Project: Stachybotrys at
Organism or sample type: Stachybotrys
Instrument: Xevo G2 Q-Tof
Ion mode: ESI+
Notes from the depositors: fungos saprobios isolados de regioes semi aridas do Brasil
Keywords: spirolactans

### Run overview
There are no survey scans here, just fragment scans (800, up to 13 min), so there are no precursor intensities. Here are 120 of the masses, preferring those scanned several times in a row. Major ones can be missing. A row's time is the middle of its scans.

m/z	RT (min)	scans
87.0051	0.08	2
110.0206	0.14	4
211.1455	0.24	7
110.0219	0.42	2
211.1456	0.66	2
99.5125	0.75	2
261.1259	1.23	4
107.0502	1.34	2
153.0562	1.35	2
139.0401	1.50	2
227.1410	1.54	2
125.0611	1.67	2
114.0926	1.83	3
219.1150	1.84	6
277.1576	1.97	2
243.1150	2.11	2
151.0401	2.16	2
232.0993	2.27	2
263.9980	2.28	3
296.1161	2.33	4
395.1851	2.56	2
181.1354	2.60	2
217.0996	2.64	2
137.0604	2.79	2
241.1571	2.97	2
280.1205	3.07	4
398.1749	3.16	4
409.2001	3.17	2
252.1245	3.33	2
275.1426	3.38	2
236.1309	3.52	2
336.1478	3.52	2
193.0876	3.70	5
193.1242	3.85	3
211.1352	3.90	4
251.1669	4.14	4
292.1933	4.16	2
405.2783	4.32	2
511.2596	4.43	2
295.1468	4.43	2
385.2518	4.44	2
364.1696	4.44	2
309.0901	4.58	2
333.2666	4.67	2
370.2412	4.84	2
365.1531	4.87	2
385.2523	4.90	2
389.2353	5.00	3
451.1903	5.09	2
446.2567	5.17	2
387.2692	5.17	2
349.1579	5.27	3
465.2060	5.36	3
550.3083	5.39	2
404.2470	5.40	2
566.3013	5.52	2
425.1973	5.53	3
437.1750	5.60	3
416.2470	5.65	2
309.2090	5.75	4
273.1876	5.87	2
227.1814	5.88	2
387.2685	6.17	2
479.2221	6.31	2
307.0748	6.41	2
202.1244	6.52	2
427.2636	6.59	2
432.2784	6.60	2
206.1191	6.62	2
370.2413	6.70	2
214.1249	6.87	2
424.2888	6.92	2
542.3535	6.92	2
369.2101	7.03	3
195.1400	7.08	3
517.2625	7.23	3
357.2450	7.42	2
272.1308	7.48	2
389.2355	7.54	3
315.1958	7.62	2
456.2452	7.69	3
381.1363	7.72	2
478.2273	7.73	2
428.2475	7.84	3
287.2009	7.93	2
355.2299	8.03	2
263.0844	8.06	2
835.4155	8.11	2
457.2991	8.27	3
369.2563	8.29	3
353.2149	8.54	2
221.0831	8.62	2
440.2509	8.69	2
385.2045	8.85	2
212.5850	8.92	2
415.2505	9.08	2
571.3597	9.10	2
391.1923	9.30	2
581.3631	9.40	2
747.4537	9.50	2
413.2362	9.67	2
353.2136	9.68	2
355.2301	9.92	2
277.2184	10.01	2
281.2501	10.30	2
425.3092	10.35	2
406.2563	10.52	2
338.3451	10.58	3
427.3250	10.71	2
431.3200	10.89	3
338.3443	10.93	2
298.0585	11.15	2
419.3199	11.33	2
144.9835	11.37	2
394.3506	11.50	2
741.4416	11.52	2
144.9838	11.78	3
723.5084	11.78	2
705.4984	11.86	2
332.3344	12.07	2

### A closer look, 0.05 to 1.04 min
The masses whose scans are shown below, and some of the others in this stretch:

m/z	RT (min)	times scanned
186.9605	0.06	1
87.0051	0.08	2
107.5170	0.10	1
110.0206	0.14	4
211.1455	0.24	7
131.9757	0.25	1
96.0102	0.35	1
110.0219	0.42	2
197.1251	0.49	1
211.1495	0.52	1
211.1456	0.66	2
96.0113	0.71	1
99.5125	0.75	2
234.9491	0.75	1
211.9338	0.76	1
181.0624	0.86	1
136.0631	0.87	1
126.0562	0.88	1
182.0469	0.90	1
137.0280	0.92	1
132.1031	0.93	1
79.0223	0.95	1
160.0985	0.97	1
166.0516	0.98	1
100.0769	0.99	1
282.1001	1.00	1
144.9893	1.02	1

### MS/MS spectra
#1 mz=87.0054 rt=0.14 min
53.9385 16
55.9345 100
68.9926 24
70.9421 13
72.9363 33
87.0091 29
Likely inorganic or metal-containing ion. A better scan would help confirm this. Estimated probability 0.78.

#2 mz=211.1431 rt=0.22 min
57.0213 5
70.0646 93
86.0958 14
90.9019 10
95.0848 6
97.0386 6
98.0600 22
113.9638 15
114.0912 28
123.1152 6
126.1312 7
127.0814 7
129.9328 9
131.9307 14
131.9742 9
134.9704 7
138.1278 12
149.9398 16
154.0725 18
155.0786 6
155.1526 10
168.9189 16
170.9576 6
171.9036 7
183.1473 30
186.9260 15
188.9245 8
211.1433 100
Low-mass fragments fit 138.1278 C9H16N+, 95.0848 C7H11+, 86.0958 C5H12N+, 70.0646 C4H8N+. Often a marker: 86.0958 (leucine or isoleucine immonium), 70.0646 (proline immonium); isomers are possible. Formula: undetermined. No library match.

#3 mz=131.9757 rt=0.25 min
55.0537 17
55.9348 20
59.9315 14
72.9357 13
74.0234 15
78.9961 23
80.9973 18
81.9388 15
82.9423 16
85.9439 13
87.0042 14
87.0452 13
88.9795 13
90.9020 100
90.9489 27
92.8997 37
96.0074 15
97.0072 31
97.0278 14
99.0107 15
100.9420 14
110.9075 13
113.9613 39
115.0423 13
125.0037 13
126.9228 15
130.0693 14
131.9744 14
Formula: undetermined. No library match.

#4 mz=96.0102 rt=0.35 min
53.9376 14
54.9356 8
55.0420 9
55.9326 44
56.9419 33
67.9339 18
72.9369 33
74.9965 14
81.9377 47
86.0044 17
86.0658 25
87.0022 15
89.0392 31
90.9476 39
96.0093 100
Likely inorganic or metal-containing ion. A better scan would help confirm this. Estimated probability 0.54.

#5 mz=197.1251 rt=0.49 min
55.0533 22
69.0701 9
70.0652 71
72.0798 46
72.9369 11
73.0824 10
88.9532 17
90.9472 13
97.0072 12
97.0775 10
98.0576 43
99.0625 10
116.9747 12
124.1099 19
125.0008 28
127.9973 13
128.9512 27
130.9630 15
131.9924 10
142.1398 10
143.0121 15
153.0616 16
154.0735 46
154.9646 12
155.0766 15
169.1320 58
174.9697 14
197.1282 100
Low-mass fragments fit 72.0798 C4H10N+, 70.0652 C4H8N+, 69.0701 C5H9+, 55.0533 C4H7+. Often a marker: 70.0652 (proline immonium); isomers are possible. Formula: undetermined. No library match.

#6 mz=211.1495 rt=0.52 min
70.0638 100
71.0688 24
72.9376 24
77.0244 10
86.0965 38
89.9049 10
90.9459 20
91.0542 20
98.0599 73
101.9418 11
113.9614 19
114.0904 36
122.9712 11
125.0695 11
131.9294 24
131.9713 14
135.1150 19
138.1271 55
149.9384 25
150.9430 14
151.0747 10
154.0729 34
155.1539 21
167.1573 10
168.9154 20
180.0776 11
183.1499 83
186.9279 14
Precursor loses CO2 to 167.1573. Low-mass fragments fit 91.0542 C7H7+. Often a marker: 91.0542 (benzyl or tropylium); isomers are possible. Formula: undetermined. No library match.

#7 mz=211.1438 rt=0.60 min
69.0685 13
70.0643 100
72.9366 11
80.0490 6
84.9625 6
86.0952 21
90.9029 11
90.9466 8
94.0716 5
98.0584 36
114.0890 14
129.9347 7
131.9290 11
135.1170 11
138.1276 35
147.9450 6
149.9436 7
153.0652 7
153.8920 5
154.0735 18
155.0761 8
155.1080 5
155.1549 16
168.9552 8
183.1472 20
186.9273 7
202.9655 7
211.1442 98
Precursor loses CO to 183.1472. Low-mass fragments fit 155.1549 C9H19N2+, 138.1276 C9H16N+, 135.1170 C10H15+, 86.0952 C5H12N+, 80.0490 C5H6N+, 70.0643 C4H8N+. Often a marker: 86.0952 (leucine or isoleucine immonium), 70.0643 (proline immonium); isomers are possible. Formula: undetermined. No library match.

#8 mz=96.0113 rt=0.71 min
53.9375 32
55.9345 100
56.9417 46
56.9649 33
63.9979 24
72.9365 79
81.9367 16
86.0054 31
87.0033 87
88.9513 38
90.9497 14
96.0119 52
Likely inorganic or metal-containing ion. Estimated probability 0.80.

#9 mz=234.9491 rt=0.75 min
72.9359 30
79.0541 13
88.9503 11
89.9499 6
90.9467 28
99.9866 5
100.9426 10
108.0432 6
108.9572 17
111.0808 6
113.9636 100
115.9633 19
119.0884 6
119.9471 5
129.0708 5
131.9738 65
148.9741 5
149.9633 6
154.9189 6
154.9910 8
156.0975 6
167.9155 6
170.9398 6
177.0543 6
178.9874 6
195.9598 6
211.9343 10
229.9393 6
Formula: undetermined. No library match.

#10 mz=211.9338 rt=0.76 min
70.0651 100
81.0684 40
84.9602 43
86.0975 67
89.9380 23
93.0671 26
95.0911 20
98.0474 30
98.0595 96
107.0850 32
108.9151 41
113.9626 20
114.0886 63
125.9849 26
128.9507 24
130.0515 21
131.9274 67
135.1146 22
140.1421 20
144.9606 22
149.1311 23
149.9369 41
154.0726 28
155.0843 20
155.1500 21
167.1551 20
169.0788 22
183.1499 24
Formula: undetermined. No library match.

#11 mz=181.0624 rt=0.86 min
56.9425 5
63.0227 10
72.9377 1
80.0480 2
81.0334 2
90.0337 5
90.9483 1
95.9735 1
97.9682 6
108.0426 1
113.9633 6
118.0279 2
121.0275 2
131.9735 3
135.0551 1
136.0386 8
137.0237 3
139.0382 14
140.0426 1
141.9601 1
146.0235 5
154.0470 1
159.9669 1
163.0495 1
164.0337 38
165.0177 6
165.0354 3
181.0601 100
C8H9N2O3+; most likely C8H8N2O3 as [M+H]+. No structure assigned. Estimated probability 0.88.
Annotated peaks:
- 181.0601 = C8H9N2O3+ precursor
- 164.0337 = C8H6NO3+ (loss of NH3)
- 139.0382 = C7H7O3+ (loss of CH2N2)
- 137.0237 = C7H5O3+ (loss of CH4N2)
- 136.0386 = C7H6NO2+ (loss of CH3NO)
- 121.0275 = C7H5O2+ (loss of CH4N2O)
- 118.0279 = C7H4NO+ (loss of CH5NO2)
- 90.0337 = C6H4N+ (loss of C2H5NO3)
- 81.0334 = C5H5O+ (loss of C3H4N2O2)
- 63.0227 = C5H3+ (loss of C3H6N2O3)

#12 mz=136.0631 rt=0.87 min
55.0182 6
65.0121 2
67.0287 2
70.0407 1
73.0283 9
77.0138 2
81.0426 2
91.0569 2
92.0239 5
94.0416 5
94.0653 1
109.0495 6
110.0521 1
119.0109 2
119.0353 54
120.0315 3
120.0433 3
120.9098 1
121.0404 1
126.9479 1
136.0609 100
The ion is C5H6N5+. Estimated probability 1.00. Class: Imidazopyrimidines.
Annotated peaks:
- 136.0609 = C5H6N5+ precursor
- 119.0353 = C5H3N4+ (loss of NH3)
- 92.0239 = C4H2N3+ (loss of CH4N2)

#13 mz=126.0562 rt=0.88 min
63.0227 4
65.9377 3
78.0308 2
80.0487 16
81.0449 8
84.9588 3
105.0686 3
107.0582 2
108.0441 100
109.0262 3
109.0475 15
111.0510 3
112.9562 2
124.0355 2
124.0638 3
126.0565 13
Tentative composition C6H8NO2+. This spectrum alone may not be enough to confirm it. Estimated probability 0.82.
Annotated peaks:
- 108.0441 = C6H6NO+ (loss of H2O)
- 80.0487 = C5H6N+ (loss of CH2O2)
- 63.0227 = C5H3+ (loss of CH5NO2)
Structure candidates for C6H7NO2 [M+H]+, most likely first:
- 9% 4-iminocyclohexa-1,5-diene-1,3-diol, N=C1C=CC(O)=CC1O
- 8% 4-Aminocatechol, Nc1ccc(O)c(O)c1
- 5% 2-aminobenzene-1,3-diol, Nc1c(O)cccc1O
- 4% 3-aminobenzene-1,2-diol, Nc1cccc(O)c1O
- 3% aminohydroquinone, Nc1cc(O)ccc1O
- 71% other

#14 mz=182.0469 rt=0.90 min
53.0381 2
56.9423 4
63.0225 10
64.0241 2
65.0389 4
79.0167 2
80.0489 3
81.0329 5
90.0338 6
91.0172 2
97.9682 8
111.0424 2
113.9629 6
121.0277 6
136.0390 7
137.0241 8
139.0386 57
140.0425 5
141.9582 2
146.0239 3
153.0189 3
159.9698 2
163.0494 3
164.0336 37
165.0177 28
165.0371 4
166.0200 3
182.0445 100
C8H8NO4+; most likely C8H7NO4 as [M+H]+. No structure assigned. Estimated probability 0.92.
Annotated peaks:
- 182.0445 = C8H8NO4+ precursor
- 165.0177 = C8H5O4+ (loss of NH3)
- 164.0336 = C8H6NO3+ (loss of H2O)
- 153.0189 = C7H5O4+ (loss of CH3N)
- 139.0386 = C7H7O3+ (loss of HNCO)
- 137.0241 = C7H5O3+ (loss of CH3NO)
- 136.0390 = C7H6NO2+ (loss of CH2O2)
- 121.0277 = C7H5O2+ (loss of CH3NO2)
- 90.0338 = C6H4N+ (loss of C2H4O4)
- 81.0329 = C5H5O+ (loss of C3H3NO3)
- 80.0489 = C5H6N+ (loss of C3H2O4)
- 65.0389 = C5H5+ (loss of C3H3NO4)
- 63.0225 = C5H3+ (loss of C3H5NO4)
- 53.0381 = C4H5+ (loss of C4H3NO4)
Structure candidates for C8H7NO4 [M+H]+, most likely first:
- 19% O=C1NCc2c1cc(O)c(O)c2O (in silico)
- 6% 2H-isoindole-1,3,4,5-tetrol, Oc1ccc2c(O)[nH]c(O)c2c1O
- 3% 1H-indole-2,3,4,5-tetrol, Oc1ccc2[nH]c(O)c(O)c2c1O
- 72% other

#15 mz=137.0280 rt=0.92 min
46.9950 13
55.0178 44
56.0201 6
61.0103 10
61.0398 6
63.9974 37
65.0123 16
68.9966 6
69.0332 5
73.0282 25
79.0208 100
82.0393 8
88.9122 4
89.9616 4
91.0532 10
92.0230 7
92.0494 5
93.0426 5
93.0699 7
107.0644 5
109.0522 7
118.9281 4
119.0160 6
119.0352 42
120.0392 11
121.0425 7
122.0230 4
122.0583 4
C4H9O3S+; most likely C4H8O3S as [M+H]+. No structure assigned. Estimated probability 0.84.
Annotated peaks:
- 119.0160 = C4H7O2S+ (loss of H2O)
- 79.0208 = C2H7OS+ (loss of C2H2O2)
- 73.0282 = C3H5O2+ (loss of CH4OS)
- 69.0332 = C4H5O+
- 68.9966 = C3HO2+
- 61.0103 = C2H5S+ (loss of C2H4O3)
- 55.0178 = C3H3O+
- 46.9950 = CH3S+ (loss of C3H6O3)

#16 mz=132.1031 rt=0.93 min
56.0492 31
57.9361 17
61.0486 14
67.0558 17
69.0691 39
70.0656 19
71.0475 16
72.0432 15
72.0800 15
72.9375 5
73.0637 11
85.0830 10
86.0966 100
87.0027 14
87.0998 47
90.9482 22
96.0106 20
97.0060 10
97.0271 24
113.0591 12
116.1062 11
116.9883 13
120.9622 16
C6H14NO2+; most likely C6H13NO2 as [M+H]+. No structure assigned.

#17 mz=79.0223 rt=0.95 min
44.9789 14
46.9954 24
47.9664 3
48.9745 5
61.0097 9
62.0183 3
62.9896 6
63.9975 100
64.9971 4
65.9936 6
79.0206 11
Best structure, with high confidence: Dimethyl sulfoxide, C[S+](C)[O-] (C2H6OS, [M+H]+). Estimated probability 0.91. Class: Sulfoxides.
Annotated peaks:
- 79.0206 = C2H7OS+ precursor
- 62.9896 = CH3OS+ (loss of CH4)
- 61.0097 = C2H5S+ (loss of H2O)
- 48.9745 = HOS+ (loss of C2H6)
- 46.9954 = CH3S+ (loss of CH4O)
- 44.9789 = CHS+
Structure candidates for C2H6OS [M+H]+, most likely first:
- 91% Dimethyl sulfoxide, C[S+](C)[O-]
- 9% other

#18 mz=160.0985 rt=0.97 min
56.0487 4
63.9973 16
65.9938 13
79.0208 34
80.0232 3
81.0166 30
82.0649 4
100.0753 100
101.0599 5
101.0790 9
C7H14NO3+; most likely C7H13NO3 as [M+H]+. No structure assigned. Estimated probability 0.99.
Annotated peaks:
- 101.0599 = C5H9O2+ (loss of C2H5NO)
- 100.0753 = C5H10NO+ (loss of C2H4O2)
- 56.0487 = C3H6N+ (loss of C4H8O3)
Structure candidates for C7H13NO3 [M+H]+, most likely first:
- 23% C2:0 N-Acyl 5-aminovaleric acid, CC(=O)NCCCCC(=O)O
- 77% other

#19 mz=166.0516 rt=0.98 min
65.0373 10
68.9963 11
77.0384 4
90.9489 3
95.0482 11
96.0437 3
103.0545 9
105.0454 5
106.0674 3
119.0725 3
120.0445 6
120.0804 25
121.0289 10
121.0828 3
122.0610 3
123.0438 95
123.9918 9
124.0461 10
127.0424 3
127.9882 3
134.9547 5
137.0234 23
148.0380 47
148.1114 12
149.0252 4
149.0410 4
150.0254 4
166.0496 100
C8H8NO3+; most likely C8H7NO3 as [M+H]+. No structure assigned. Estimated probability 0.93.
Annotated peaks:
- 166.0496 = C8H8NO3+ precursor
- 148.0380 = C8H6NO2+ (loss of H2O)
- 137.0234 = C7H5O3+ (loss of CH3N)
- 123.0438 = C7H7O2+ (loss of HNCO)
- 121.0289 = C7H5O2+ (loss of CH3NO)
- 120.0445 = C7H6NO+ (loss of CH2O2)
- 95.0482 = C6H7O+ (loss of C2HNO2)
- 68.9963 = C3HO2+ (loss of C5H7NO)
- 65.0373 = C5H5+ (loss of C3H3NO3)
Structure candidates for C8H7NO3 [M+H]+, most likely first:
- 11% 6,7-dihydroxy-2,3-dihydroisoindol-1-one, O=C1NCc2ccc(O)c(O)c21
- 10% 4,6-dihydroxy-2,3-dihydro-1H-isoindol-1-one, O=C1NCc2c(O)cc(O)cc21
- 8% 7-hydroxy-3,4-dihydro-1,3-benzoxazin-2-one, O=C1NCc2ccc(O)cc2O1
- 71% other

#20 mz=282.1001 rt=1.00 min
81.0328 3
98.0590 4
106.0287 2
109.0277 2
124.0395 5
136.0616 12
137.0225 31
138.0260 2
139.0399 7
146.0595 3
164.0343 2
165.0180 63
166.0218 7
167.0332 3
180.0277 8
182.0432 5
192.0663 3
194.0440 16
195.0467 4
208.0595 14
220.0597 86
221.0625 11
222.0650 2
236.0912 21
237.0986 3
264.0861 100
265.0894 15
C13H16NO6+; most likely C13H15NO6 as [M+H]+. No structure assigned. Estimated probability 0.99.
Annotated peaks:
- 264.0861 = C13H14NO5+ (loss of H2O)
- 236.0912 = C12H14NO4+ (loss of CH2O2)
- 220.0597 = C11H10NO4+ (loss of C2H6O2)
- 208.0595 = C10H10NO4+ (loss of C3H6O2)
- 194.0440 = C9H8NO4+ (loss of C4H8O2)
- 182.0432 = C8H8NO4+ (loss of C5H8O2)
- 180.0277 = C8H6NO4+ (loss of C5H10O2)
- 165.0180 = C8H5O4+ (loss of C5H11NO2)
- 137.0225 = C7H5O3+ (loss of C6H11NO3)
- 124.0395 = C6H6NO2+ (loss of C7H10O4)
- 98.0590 = C5H8NO+ (loss of C8H8O5)
Structure candidates for C13H15NO6 [M+H]+, most likely first:
- 13% O=C(O)CCCCN1Cc2c(cc(O)c(O)c2O)C1=O (in silico)
- 87% other

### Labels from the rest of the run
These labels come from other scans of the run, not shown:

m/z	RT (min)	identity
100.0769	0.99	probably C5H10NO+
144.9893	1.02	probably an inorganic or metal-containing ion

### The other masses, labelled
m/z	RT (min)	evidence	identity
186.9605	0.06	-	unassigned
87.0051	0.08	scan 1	probably an inorganic or metal-containing ion
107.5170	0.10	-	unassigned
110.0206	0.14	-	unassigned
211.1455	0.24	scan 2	unassigned
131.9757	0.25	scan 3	unassigned
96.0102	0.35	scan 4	probably an inorganic or metal-containing ion
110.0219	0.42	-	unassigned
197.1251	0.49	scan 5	unassigned
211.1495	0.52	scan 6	unassigned
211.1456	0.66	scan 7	unassigned
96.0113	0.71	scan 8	probably an inorganic or metal-containing ion
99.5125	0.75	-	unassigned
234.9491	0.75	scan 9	unassigned
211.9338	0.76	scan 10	unassigned
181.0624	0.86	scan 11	probably C8H8N2O3 [M+H]+
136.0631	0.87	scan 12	C5H6N5+
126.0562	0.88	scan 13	tentatively C6H8NO2+
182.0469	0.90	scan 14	probably C8H7NO4 [M+H]+
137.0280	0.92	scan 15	probably C4H8O3S [M+H]+
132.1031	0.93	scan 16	probably C6H13NO2 [M+H]+
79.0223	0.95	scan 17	Dimethyl sulfoxide, C2H6OS [M+H]+, usually a lab contaminant
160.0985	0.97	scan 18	probably C7H13NO3 [M+H]+
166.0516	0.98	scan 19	probably C8H7NO3 [M+H]+
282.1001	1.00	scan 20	probably C13H15NO6 [M+H]+